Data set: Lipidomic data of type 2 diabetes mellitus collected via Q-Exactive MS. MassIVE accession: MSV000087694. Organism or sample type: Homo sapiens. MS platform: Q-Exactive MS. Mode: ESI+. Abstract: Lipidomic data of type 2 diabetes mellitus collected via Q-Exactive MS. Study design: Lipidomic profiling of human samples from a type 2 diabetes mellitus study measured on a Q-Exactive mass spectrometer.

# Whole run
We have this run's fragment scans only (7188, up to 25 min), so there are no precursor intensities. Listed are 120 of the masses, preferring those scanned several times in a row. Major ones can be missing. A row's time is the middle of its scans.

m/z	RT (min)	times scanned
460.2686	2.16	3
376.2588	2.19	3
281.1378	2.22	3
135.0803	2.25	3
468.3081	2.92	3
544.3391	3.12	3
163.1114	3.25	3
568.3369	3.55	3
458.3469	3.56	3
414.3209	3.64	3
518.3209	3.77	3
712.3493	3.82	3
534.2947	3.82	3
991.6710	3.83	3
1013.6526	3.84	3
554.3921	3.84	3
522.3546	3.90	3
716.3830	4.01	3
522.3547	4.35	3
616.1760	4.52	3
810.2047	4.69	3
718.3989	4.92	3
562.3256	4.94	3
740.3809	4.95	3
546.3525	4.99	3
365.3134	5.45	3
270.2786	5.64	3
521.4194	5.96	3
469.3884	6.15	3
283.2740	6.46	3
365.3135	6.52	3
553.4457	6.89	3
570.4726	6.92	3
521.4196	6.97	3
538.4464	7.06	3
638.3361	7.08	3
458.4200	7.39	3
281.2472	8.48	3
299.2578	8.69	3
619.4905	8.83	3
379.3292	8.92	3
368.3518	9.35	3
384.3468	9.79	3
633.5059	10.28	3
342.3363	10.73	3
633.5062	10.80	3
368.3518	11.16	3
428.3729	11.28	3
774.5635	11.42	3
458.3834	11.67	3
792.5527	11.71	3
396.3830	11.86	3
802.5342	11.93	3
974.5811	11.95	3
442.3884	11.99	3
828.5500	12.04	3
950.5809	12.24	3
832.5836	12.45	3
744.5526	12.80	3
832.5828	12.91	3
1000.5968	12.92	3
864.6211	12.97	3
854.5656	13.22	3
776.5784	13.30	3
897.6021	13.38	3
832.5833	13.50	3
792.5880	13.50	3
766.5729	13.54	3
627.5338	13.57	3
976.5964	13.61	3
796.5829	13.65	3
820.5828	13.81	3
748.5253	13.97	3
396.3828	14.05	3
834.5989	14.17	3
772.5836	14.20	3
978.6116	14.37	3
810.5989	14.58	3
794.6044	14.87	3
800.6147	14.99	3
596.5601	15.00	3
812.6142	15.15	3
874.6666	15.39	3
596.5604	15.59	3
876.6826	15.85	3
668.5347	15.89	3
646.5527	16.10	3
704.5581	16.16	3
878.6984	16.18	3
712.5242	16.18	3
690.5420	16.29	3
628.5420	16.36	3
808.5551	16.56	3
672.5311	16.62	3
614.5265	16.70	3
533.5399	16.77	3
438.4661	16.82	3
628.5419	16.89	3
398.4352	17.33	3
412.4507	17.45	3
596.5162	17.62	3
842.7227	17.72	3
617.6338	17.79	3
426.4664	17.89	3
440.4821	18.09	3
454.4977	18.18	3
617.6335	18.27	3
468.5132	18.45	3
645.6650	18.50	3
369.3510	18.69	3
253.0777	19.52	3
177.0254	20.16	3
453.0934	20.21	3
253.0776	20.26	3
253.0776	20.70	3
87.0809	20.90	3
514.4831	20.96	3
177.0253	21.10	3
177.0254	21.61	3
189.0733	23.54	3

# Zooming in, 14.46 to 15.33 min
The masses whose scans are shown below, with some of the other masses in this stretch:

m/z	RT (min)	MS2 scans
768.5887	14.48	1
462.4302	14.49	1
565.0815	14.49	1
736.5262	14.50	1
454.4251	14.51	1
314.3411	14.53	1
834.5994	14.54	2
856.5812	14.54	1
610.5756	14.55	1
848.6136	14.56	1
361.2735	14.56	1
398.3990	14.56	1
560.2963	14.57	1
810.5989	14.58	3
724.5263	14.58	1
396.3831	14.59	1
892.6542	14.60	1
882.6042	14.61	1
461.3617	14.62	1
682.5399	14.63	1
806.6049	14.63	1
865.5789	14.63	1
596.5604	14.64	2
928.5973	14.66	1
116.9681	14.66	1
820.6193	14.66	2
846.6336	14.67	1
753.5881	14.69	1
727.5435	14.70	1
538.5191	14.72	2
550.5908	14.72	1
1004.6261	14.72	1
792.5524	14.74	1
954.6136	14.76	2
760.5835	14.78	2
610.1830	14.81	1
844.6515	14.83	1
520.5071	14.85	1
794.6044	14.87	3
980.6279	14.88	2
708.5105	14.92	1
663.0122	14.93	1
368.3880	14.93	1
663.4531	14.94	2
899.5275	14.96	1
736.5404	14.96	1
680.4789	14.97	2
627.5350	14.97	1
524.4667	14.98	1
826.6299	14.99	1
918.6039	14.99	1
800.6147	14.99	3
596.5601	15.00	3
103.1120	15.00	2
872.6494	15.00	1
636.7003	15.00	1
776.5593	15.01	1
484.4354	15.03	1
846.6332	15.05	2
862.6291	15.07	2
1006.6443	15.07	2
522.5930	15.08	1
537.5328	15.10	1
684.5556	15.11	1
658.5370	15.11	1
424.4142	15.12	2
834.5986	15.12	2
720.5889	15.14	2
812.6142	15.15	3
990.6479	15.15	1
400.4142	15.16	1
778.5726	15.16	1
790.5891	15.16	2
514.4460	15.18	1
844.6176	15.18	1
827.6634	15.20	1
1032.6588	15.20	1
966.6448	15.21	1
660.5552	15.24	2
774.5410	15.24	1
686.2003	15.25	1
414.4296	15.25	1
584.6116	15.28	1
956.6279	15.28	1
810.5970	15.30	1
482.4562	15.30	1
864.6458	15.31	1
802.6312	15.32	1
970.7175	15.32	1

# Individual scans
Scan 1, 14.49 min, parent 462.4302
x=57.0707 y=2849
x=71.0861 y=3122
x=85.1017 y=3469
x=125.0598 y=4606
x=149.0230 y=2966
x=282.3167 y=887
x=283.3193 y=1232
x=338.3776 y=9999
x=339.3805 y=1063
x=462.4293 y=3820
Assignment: Fragments with one fitting formula: 125.0598 C7H9O2+, 85.1017 C6H13+, 71.0861 C5H11+.

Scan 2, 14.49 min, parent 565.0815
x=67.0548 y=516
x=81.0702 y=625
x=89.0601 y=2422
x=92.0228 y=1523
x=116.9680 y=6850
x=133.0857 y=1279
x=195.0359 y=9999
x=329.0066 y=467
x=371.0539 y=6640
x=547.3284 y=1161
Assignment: Fragments with one fitting formula: 133.0857 C6H13O3+, 89.0601 C4H9O2+, 81.0702 C6H9+, 67.0548 C5H7+. Possible markers: 89.0601 (polyethylene glycol unit).

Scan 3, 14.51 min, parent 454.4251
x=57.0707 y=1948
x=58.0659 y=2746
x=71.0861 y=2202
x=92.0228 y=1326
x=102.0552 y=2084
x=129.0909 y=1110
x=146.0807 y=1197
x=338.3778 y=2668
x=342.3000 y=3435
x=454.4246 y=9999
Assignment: Best ion formula, uncertain: C28H56NO3+. Estimated probability 0.59.
Peak assignments: 57.0707 C4H9+; 58.0659 C3H8N+; 71.0861 C5H11+; 102.0552 C4H8NO2+; 129.0909 C7H13O2+; 146.0807 C6H12NO3+; 338.3778 C23H48N+; 342.3000 C20H40NO3+; 454.4246 C28H56NO3+ precursor

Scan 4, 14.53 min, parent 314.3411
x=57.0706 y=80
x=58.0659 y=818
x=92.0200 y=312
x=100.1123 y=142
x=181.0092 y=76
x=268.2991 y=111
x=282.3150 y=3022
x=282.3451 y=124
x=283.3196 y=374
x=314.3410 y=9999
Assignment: Composition C20H44NO+; not identified further.

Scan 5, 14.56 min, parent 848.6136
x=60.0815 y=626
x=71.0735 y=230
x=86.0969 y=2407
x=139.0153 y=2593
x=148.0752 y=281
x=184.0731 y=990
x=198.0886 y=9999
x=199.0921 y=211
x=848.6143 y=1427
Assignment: Best ion formula, uncertain: C49H87NO8P+. A better scan would help confirm this. Estimated probability 0.72.
Peak assignments: 60.0815 C3H10N+; 86.0969 C5H12N+; 139.0153 C3H8O4P+; 184.0731 C5H15NO4P+; 198.0886 C6H17NO4P+; 848.6143 C49H87NO8P+ precursor

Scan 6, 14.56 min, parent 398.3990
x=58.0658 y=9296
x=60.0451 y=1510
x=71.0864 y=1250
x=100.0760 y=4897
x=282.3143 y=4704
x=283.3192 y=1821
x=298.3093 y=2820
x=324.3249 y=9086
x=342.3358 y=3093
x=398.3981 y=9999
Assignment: Composition C25H52NO2+; not identified further.

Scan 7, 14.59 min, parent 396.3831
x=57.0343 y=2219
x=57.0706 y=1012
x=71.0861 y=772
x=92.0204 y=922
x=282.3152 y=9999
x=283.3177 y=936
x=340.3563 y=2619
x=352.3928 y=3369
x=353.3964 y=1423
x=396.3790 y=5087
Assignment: Fragments with one fitting formula: 71.0861 C5H11+.

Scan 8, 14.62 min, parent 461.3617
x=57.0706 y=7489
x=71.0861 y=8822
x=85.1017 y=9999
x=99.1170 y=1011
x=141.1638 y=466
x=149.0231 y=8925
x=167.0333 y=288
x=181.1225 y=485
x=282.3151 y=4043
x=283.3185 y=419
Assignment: Tentatively CC(C)CCCCCCCCOC(=O)c1ccccc1C(=O)OCCCCCCCC(C)C or a related isomer (C29H48O4, [M+H]+). Estimated probability 0.51. Likely class: Benzene and substituted derivatives.
Peak assignments: 57.0706 C4H9+; 71.0861 C5H11+; 85.1017 C6H13+; 99.1170 C7H15+; 141.1638 C10H21+; 149.0231 C8H5O3+; 181.1225 C11H17O2+
Ranked candidates for C29H48O4 [M+H]+: CC(C)CCCCCCCCOC(=O)c1ccccc1C(=O)OCCCCCCCC(C)C: 16%; 1-O-decyl 2-O-undecyl benzene-1,2-dicarboxylate, CCCCCCCCCCCOC(=O)c1ccccc1C(=O)OCCCCCCCCCC: 8%; CC(C)CCCCCCCCCCOC(=O)c1ccccc1C(=O)OCCCCCC(C)C: 5%; 1-O-decyl 2-O-(9-methyldecyl) benzene-1,2-dicarboxylate, CCCCCCCCCCOC(=O)c1ccccc1C(=O)OCCCCCCCCC(C)C: 4%; 2-O-(8-methylnonyl) 1-O-undecyl benzene-1,2-dicarboxylate, CCCCCCCCCCCOC(=O)c1ccccc1C(=O)OCCCCCCCC(C)C: 3%; something else: 64%

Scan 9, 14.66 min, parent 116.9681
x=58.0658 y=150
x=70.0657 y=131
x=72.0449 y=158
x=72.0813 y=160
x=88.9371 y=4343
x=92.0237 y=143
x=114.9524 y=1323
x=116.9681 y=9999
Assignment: Reads as inorganic or metal-containing ion. Estimated probability 0.80.

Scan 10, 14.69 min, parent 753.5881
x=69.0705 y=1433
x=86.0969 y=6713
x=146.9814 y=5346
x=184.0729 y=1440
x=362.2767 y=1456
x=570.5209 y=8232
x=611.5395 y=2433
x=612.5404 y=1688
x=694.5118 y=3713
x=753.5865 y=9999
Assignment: Composition C41H83N2NaO6P+; not identified further. Estimated probability 0.99. Likely class: Sphingolipids.
Peak assignments: 69.0705 C5H9+; 86.0969 C5H12N+; 146.9814 C2H5NaO4P+; 753.5865 C41H83N2NaO6P+ precursor

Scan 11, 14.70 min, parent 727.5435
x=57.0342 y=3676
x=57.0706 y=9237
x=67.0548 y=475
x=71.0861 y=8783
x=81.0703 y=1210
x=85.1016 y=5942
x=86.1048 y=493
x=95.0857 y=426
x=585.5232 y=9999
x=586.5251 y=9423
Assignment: Precursor loses C2H8NO4P to 586.5251. Fragments with one fitting formula: 85.1016 C6H13+, 81.0703 C6H9+, 71.0861 C5H11+.

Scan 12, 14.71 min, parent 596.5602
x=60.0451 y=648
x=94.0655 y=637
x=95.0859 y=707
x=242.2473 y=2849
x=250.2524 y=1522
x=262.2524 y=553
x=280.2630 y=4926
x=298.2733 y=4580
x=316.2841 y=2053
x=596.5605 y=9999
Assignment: Best ion formula, uncertain: C37H74NO4+.

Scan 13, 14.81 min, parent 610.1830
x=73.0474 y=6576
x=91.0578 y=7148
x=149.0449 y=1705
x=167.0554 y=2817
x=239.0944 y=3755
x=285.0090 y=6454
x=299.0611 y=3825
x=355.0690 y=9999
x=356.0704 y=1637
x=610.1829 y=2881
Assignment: Reads as siloxane background ion. Estimated probability 0.95.

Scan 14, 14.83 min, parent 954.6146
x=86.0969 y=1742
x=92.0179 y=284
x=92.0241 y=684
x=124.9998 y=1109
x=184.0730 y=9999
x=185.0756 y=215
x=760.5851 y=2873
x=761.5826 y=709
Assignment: Fragments with one fitting formula: 92.0241 C4H2N3+, 86.0969 C5H12N+.

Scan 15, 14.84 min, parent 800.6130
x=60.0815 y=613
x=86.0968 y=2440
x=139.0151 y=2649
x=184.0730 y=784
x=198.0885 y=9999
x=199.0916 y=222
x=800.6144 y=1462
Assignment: Tentatively CCCCCCCCC=CCCCCCCCC(=O)OCC(COP(=O)(OC)OCC[N+](C)(C)C)OC(=O)CCCCCCCC=CCCCCCCCC or a related isomer (C45H87NO8P, [M]+). Estimated probability 0.59. Likely class: Glycerophospholipids.
Peak assignments: 60.0815 C3H10N+; 86.0968 C5H12N+; 139.0151 C3H8O4P+; 184.0730 C5H15NO4P+; 198.0885 C6H17NO4P+; 800.6144 C45H87NO8P+ precursor

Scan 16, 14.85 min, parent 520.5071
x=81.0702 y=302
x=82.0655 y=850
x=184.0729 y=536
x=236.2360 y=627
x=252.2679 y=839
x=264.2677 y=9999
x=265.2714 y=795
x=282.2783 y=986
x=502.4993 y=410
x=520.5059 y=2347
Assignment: Composition C34H66NO2+; not identified further.

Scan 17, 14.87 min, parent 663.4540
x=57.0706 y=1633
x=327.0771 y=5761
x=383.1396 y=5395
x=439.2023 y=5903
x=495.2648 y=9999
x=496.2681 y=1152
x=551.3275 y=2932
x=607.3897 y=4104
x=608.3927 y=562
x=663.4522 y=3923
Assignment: Composition C42H64O4P+; not identified further.

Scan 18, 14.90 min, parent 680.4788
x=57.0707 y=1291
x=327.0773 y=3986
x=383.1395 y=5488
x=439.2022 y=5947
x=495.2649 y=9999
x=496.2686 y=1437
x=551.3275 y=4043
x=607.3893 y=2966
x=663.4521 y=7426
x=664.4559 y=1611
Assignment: Composition C42H67NO4P+; not identified further.

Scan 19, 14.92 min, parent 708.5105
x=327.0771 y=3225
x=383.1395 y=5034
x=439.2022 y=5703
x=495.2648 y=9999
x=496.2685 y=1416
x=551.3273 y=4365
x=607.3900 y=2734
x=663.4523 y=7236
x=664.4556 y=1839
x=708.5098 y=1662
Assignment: No annotation.

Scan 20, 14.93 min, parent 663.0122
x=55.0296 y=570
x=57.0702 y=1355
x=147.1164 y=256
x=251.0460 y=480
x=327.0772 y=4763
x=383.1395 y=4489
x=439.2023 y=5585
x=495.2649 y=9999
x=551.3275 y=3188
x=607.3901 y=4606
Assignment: Fragments with one fitting formula: 57.0702 C4H9+, 55.0296 C2H3N2+.

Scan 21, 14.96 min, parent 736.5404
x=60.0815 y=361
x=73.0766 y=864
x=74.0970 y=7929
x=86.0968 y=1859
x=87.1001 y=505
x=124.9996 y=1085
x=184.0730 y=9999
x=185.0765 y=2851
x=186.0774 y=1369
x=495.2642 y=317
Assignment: Fragments with one fitting formula: 86.0968 C5H12N+, 74.0970 C4H12N+, 73.0766 C3H9N2+.

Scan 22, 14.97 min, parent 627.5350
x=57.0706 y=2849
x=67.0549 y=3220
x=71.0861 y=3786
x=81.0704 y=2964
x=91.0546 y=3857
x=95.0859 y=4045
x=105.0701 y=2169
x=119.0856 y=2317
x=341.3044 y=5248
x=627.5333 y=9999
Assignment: Best ion formula, uncertain: C41H71O4+. Estimated probability 0.51.
Peak assignments: 57.0706 C4H9+; 67.0549 C5H7+; 71.0861 C5H11+; 81.0704 C6H9+; 91.0546 C7H7+; 95.0859 C7H11+; 105.0701 C8H9+; 119.0856 C9H11+; 627.5333 C41H71O4+ precursor

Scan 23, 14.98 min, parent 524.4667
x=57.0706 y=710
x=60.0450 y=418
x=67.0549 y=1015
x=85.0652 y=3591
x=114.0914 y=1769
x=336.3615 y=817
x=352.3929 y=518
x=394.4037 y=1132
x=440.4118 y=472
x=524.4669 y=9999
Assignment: Best ion formula, uncertain: C32H62NO4+. Estimated probability 0.69.
Peak assignments: 57.0706 C4H9+; 60.0450 C2H6NO+; 67.0549 C5H7+; 85.0652 C5H9O+; 114.0914 C6H12NO+; 440.4118 C27H54NO3+ (C5H8O lost); 524.4669 C32H62NO4+ precursor

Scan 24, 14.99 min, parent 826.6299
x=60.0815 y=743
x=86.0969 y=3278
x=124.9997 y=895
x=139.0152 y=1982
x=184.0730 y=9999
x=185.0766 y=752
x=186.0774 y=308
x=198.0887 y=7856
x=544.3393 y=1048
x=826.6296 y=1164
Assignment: Best ion formula, uncertain: C47H89NO8P+. Estimated probability 0.82. Likely class: Glycerophospholipids.
Peak assignments: 60.0815 C3H10N+; 86.0969 C5H12N+; 124.9997 C2H6O4P+; 139.0152 C3H8O4P+; 184.0730 C5H15NO4P+; 198.0887 C6H17NO4P+; 544.3393 C28H51NO7P+; 826.6296 C47H89NO8P+ precursor

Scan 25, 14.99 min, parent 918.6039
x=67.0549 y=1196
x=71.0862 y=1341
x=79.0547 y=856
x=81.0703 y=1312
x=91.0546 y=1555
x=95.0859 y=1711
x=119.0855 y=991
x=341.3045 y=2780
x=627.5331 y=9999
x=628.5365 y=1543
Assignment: Best ion formula, uncertain: C48H89NO13P+.

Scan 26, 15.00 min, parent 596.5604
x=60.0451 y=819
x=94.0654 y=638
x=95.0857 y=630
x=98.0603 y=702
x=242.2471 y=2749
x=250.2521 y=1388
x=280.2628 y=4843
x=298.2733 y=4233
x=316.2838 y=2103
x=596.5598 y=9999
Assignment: Best ion formula, uncertain: C37H74NO4+.

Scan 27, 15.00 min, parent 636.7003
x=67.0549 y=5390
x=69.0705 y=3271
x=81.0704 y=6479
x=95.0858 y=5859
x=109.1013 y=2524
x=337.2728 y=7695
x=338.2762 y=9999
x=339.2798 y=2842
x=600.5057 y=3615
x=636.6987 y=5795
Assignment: Fragments with one fitting formula: 109.1013 C8H13+, 95.0858 C7H11+, 81.0704 C6H9+, 69.0705 C5H9+, 67.0549 C5H7+.

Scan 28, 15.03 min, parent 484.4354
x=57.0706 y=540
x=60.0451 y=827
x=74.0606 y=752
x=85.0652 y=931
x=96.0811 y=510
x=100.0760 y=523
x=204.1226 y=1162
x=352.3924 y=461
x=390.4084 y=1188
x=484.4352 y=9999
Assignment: Best ion formula, uncertain: C29H58NO4+. A better scan would help confirm this. Estimated probability 0.73.
Peak assignments: 57.0706 C4H9+; 60.0451 C2H6NO+; 74.0606 C3H8NO+; 85.0652 C5H9O+; 96.0811 C6H10N+; 100.0760 C5H10NO+; 204.1226 C9H18NO4+; 484.4352 C29H58NO4+ precursor

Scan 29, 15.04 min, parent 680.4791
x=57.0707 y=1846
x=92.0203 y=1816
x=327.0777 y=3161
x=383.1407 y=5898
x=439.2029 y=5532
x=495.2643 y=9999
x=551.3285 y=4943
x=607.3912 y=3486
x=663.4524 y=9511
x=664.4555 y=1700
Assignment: Composition C42H67NO4P+; not identified further. Estimated probability 0.94. Likely class: Organic phosphoric acids and derivatives.
Peak assignments: 57.0707 C4H9+; 327.0777 C18H16O4P+; 383.1407 C22H24O4P+; 439.2029 C26H32O4P+; 551.3285 C34H48O4P+; 607.3912 C38H56O4P+ (C4H11N lost)

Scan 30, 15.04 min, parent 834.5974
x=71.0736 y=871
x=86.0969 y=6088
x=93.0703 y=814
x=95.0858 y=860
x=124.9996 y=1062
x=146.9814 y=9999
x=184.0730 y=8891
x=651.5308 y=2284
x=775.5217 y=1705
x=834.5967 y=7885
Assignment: Ion C46H86NNaO8P+, likely [M+Na]+ of C46H86NO8P; structure open. Estimated probability 0.84. Likely class: Glycerophospholipids.
Peak assignments: 86.0969 C5H12N+; 93.0703 C7H9+; 95.0858 C7H11+; 146.9814 C2H5NaO4P+; 834.5967 C46H86NNaO8P+ precursor

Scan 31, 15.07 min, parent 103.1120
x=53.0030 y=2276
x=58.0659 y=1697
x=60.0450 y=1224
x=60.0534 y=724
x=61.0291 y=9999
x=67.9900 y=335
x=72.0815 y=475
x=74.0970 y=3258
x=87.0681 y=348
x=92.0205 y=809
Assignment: Fragments with one fitting formula: 74.0970 C4H12N+.

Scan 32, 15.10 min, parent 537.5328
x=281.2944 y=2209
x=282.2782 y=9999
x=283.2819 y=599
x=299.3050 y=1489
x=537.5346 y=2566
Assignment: Best ion formula, uncertain: C34H69N2O2+. A better scan would help confirm this.

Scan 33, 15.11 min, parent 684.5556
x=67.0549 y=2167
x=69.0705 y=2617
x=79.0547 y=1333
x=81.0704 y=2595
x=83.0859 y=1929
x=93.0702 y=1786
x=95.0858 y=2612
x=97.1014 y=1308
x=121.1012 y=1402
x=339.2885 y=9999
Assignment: Composition C43H74NO5+; not identified further. Estimated probability 1.00. Likely class: Glycerolipids.
Peak assignments: 67.0549 C5H7+; 69.0705 C5H9+; 79.0547 C6H7+; 81.0704 C6H9+; 83.0859 C6H11+; 93.0702 C7H9+; 95.0858 C7H11+; 97.1014 C7H13+; 121.1012 C9H13+

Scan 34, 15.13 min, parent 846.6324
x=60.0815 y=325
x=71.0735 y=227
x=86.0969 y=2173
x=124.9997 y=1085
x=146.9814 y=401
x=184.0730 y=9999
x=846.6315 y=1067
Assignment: Ion C50H89NO7P+, likely [M+H]+ of C50H88NO7P; structure open. A better scan would help confirm this. Estimated probability 0.73.
Peak assignments: 86.0969 C5H12N+; 124.9997 C2H6O4P+; 184.0730 C5H15NO4P+; 846.6315 C50H89NO7P+ precursor

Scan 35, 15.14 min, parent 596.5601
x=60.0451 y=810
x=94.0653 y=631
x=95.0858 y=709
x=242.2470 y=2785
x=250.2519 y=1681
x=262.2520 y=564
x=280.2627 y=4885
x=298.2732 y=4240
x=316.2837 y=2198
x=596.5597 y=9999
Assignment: Best ion formula, uncertain: C37H74NO4+.

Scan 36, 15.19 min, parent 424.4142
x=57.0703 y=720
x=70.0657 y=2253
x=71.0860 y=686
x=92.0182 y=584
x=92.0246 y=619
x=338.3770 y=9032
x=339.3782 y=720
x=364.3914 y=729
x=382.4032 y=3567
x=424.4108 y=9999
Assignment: Fragments with one fitting formula: 92.0246 C4H2N3+, 71.0860 C5H11+, 70.0657 C4H8N+, 57.0703 C4H9+. Possible markers: 70.0657 (proline immonium).

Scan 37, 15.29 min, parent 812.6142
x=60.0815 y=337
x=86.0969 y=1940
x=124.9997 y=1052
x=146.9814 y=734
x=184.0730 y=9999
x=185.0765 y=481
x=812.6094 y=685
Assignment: This mass peaks at the same time as that of scan 30, and together they fit one molecule, C46H86NO8P, as [M+Na]+ there and [M+H]+ here. [M+H]+ of PC 38:3, C46H86NO8P. Estimated probability 0.98.
Peak assignments: 86.0969 C5H12N+; 124.9997 C2H6O4P+; 184.0730 C5H15NO4P+; 812.6094 C46H87NO8P+ precursor

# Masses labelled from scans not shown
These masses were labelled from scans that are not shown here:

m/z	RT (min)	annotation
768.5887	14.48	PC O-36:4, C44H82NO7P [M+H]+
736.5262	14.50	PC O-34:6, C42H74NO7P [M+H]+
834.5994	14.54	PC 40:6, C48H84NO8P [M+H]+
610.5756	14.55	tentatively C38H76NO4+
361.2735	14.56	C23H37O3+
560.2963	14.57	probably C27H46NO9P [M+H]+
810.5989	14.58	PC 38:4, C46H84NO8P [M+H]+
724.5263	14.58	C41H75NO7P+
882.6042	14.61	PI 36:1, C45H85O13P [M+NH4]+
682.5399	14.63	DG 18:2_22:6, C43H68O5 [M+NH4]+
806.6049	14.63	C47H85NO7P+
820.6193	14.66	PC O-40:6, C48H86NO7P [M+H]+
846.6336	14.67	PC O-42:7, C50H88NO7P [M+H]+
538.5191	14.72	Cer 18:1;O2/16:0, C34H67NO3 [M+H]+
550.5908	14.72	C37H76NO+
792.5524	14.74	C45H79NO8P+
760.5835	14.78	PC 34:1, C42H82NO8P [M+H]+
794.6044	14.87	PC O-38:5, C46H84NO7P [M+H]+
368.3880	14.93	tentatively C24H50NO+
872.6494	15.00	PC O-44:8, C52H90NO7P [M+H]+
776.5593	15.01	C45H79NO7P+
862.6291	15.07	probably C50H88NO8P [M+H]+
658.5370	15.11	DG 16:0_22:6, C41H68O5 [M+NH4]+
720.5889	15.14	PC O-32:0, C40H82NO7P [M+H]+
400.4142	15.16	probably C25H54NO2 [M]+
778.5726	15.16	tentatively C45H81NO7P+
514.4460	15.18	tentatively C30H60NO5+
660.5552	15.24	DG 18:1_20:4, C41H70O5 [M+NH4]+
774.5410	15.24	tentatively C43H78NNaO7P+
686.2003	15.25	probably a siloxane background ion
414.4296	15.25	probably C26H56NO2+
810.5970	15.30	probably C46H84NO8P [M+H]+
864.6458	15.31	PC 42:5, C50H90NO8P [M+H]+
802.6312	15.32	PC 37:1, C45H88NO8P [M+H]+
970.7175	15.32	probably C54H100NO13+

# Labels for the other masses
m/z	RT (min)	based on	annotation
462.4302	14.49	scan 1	unlabelled
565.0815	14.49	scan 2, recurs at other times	unlabelled (perhaps background, or a peak's tail)
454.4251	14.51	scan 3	tentatively C28H56NO3+
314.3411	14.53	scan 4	probably C20H44NO+
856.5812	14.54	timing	probably [M+Na]+ of the molecule that gives 834.5994 (PC 40:6)
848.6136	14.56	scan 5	tentatively C49H87NO8P+
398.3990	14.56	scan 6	probably C25H52NO2+
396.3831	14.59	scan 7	unlabelled
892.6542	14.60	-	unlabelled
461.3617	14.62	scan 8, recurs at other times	tentatively CC(C)CCCCCCCCOC(=O)c1ccccc1C(=O)OCCCCCCCC(C)C or an isomer, C29H48O4 [M+H]+, usually a lab contaminant (perhaps background, or a peak's tail)
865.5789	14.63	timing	probably [M+H]+ of the molecule that gives 882.6042 (PI 36:1)
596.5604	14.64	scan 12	tentatively C37H74NO4+
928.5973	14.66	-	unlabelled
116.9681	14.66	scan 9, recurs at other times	probably an inorganic or metal-containing ion (perhaps background, or a peak's tail)
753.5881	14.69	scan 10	C41H83N2NaO6P+
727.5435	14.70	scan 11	unlabelled
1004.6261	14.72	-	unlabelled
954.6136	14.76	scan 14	unlabelled
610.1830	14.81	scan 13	probably a siloxane background ion
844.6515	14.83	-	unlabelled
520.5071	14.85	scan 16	probably C34H66NO2+
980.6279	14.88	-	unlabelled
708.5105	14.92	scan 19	unlabelled
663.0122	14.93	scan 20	unlabelled
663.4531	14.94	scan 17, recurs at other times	probably C42H64O4P+ (perhaps background, or a peak's tail)
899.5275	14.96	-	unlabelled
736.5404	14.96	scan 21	unlabelled
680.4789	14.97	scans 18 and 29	probably C42H67NO4P+
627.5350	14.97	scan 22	tentatively C41H71O4+
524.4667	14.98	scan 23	tentatively C32H62NO4+
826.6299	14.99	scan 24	tentatively C47H89NO8P+
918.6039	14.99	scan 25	tentatively C48H89NO13P+
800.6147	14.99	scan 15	tentatively CCCCCCCCC=CCCCCCCCC(=O)OCC(COP(=O)(OC)OCC[N+](C)(C)C)OC(=O)CCCCCCCC=CCCCCCCCC or an isomer, C45H87NO8P [M]+
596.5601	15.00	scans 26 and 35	tentatively C37H74NO4+
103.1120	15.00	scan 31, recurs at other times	unlabelled (perhaps background, or a peak's tail)
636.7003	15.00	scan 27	unlabelled
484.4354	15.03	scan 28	tentatively C29H58NO4+
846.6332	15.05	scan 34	probably C50H88NO7P [M+H]+
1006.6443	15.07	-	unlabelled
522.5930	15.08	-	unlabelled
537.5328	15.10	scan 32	tentatively C34H69N2O2+
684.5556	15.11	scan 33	C43H74NO5+
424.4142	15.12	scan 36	unlabelled
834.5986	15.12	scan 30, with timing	probably [M+Na]+ of the molecule that gives 812.6142 (PC 38:3)
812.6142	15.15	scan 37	PC 38:3, C46H86NO8P [M+H]+
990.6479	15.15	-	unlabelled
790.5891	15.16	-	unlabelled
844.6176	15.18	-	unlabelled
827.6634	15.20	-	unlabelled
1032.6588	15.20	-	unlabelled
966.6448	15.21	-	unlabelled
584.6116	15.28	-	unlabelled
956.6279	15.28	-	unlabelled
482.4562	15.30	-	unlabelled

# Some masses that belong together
- At 14.54 min, 2 masses probably come from one molecule, PC 40:6 (C48H84NO8P): 834.5994 [M+H]+ and 856.5812 [M+Na]+.
- At 14.61 min, 2 masses probably come from one molecule, PI 36:1 (C45H85O13P): 882.6042 [M+NH4]+ and 865.5789 [M+H]+.
- At 15.15 min, 2 masses probably come from one molecule, PC 38:3 (C46H86NO8P): 812.6142 [M+H]+ and 834.5986 [M+Na]+.